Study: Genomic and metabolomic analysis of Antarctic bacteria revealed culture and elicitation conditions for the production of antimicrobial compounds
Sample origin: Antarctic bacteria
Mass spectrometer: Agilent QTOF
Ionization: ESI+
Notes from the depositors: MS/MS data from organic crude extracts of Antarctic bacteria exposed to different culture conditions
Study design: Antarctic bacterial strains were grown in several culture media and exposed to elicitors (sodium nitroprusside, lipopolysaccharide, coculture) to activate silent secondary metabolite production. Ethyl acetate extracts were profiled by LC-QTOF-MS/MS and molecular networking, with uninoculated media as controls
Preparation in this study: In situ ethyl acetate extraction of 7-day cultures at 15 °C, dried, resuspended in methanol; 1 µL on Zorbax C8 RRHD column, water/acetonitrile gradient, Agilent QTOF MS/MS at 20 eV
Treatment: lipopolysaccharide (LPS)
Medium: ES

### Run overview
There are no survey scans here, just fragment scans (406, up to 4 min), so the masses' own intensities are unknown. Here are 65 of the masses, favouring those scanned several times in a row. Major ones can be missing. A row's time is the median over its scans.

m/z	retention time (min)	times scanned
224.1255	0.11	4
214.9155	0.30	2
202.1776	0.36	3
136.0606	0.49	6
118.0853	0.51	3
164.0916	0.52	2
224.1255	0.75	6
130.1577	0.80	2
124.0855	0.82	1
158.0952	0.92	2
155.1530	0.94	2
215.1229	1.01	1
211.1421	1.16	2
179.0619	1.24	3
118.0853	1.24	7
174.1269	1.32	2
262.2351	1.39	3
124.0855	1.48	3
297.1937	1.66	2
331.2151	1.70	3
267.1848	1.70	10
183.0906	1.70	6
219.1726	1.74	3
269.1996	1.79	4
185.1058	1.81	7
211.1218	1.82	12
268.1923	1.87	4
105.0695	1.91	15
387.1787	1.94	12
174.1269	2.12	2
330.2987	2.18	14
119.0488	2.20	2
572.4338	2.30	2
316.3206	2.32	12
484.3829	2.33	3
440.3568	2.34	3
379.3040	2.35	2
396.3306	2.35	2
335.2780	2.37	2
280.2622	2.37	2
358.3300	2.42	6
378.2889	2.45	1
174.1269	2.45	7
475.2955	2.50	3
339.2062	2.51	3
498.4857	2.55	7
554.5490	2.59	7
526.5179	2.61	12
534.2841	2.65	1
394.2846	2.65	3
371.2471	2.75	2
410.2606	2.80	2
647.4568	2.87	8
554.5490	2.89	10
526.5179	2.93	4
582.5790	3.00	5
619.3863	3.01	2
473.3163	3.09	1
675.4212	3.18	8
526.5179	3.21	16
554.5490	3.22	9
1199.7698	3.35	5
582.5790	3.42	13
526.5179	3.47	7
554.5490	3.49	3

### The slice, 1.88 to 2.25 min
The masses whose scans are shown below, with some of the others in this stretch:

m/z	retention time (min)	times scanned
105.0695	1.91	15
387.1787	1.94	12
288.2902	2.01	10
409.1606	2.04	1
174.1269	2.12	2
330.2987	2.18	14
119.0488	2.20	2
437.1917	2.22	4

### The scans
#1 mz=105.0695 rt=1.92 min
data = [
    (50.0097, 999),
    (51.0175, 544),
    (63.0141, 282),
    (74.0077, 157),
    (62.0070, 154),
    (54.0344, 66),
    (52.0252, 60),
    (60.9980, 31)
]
Composition C8H9+; not identified further. Some main peaks are unassigned, so the spectrum may be mixed.

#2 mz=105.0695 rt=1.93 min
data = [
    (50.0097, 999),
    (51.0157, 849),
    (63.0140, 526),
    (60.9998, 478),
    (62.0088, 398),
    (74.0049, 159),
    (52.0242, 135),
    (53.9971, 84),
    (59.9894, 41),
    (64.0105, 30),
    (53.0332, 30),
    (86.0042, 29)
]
Composition C8H9+; not identified further. Some main peaks are unassigned, so the spectrum may be mixed.

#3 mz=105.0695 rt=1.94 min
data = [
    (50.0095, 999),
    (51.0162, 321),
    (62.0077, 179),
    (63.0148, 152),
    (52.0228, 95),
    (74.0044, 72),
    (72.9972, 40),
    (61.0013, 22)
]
Composition C8H9+; not identified further. Some main peaks are unassigned, so the spectrum may be mixed.

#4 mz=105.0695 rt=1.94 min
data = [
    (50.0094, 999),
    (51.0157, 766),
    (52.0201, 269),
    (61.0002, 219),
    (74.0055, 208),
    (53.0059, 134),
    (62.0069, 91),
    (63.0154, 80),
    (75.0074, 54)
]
Composition C8H9+; not identified further. Some main peaks are unassigned, so the spectrum may be mixed.

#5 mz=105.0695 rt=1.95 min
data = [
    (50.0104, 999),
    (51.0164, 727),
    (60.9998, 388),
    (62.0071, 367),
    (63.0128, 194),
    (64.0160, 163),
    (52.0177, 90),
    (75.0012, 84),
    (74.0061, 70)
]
Composition C8H9+; not identified further. Some main peaks are unassigned, so the spectrum may be mixed.

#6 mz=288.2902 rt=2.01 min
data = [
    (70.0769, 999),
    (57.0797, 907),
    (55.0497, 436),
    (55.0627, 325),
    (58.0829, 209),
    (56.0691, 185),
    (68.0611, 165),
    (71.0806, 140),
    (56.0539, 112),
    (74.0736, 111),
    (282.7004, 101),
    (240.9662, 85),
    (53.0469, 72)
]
Tentative composition C17H38NO2+. A better scan would help confirm this. Some main peaks are unassigned, so the spectrum may be mixed.

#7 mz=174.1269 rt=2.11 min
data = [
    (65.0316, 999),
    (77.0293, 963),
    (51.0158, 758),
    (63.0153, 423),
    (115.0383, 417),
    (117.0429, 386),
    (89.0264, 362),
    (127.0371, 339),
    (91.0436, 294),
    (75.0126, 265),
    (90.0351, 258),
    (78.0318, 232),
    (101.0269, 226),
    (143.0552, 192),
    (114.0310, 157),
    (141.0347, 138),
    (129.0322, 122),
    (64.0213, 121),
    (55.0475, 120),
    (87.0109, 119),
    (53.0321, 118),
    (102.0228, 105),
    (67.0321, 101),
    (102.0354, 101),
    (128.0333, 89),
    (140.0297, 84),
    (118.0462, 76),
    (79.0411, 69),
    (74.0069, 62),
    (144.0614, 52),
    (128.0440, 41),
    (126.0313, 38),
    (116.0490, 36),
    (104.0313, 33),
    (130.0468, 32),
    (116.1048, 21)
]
Tentative composition C12H16N+. Some main peaks are unassigned, so the spectrum may be mixed.

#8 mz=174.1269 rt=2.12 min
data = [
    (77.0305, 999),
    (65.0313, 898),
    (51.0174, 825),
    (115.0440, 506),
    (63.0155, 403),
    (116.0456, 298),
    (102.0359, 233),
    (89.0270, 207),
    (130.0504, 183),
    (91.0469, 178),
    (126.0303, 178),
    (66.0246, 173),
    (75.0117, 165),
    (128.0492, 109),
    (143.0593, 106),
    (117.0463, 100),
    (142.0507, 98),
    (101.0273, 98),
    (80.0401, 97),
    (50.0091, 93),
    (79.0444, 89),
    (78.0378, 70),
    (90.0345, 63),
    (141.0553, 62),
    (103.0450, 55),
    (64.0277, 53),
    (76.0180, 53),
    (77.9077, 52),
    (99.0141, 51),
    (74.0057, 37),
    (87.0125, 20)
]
Tentative composition C12H16N+. Some main peaks are unassigned, so the spectrum may be mixed.

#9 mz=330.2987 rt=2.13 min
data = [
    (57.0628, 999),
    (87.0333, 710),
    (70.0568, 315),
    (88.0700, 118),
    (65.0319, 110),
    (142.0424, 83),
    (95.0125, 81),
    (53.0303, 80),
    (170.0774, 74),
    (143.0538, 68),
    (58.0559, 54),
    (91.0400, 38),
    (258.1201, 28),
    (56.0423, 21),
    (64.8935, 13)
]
Tentative composition C19H40NO3+. A better scan would help confirm this. Some main peaks are unassigned, so the spectrum may be mixed.

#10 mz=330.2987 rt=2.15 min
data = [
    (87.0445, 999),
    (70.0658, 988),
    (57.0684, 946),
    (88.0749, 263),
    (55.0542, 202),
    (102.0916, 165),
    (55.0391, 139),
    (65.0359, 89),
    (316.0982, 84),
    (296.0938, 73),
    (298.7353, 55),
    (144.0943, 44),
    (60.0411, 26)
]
Fragments: 88.0749 C4H10NO+, 87.0445 C4H7O2+, 70.0658 C4H8N+, 57.0684 C4H9+. Ion C19H40NO3+, likely [M+H]+ of C19H39NO3; structure open.

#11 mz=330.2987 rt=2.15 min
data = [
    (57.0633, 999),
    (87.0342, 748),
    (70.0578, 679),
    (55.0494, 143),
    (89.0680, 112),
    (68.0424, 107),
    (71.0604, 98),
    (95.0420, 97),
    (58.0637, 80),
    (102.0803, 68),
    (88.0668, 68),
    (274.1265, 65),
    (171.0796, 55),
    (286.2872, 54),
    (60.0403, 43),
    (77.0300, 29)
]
Composition C19H40NO3+; not identified further. A better scan would help confirm this. Some main peaks are unassigned, so the spectrum may be mixed.

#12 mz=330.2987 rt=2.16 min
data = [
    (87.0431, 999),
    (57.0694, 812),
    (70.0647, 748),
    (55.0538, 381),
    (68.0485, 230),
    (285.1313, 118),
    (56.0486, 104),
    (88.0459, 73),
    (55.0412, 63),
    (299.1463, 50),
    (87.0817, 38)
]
Ion C19H40NO3+, likely [M+H]+ of C19H39NO3; structure open.

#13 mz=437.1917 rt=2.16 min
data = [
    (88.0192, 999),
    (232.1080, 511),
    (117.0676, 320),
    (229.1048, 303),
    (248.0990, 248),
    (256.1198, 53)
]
Tentative composition C24H30NaO6+. A better scan would help confirm this.
Candidates for C24H30O6 [M+Na]+, with the chance of each:
Eplerenone, COC(=O)C1CC2=CC(=O)CCC2(C)C23OC2CC2(C)C(CCC24CCC(=O)O4)C13, p=24%
other, p=76%

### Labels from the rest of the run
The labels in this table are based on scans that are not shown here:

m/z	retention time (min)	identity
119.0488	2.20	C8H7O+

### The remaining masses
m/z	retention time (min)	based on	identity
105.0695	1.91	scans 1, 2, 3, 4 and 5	probably C8H9+ (the spectrum may be mixed)
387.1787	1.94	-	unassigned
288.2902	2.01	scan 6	tentatively C17H38NO2+ (the spectrum may be mixed)
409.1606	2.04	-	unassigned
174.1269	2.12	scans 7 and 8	tentatively C12H16N+ (the spectrum may be mixed)
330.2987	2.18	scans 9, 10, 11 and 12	probably C19H39NO3 [M+H]+
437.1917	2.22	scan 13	tentatively C24H30NaO6+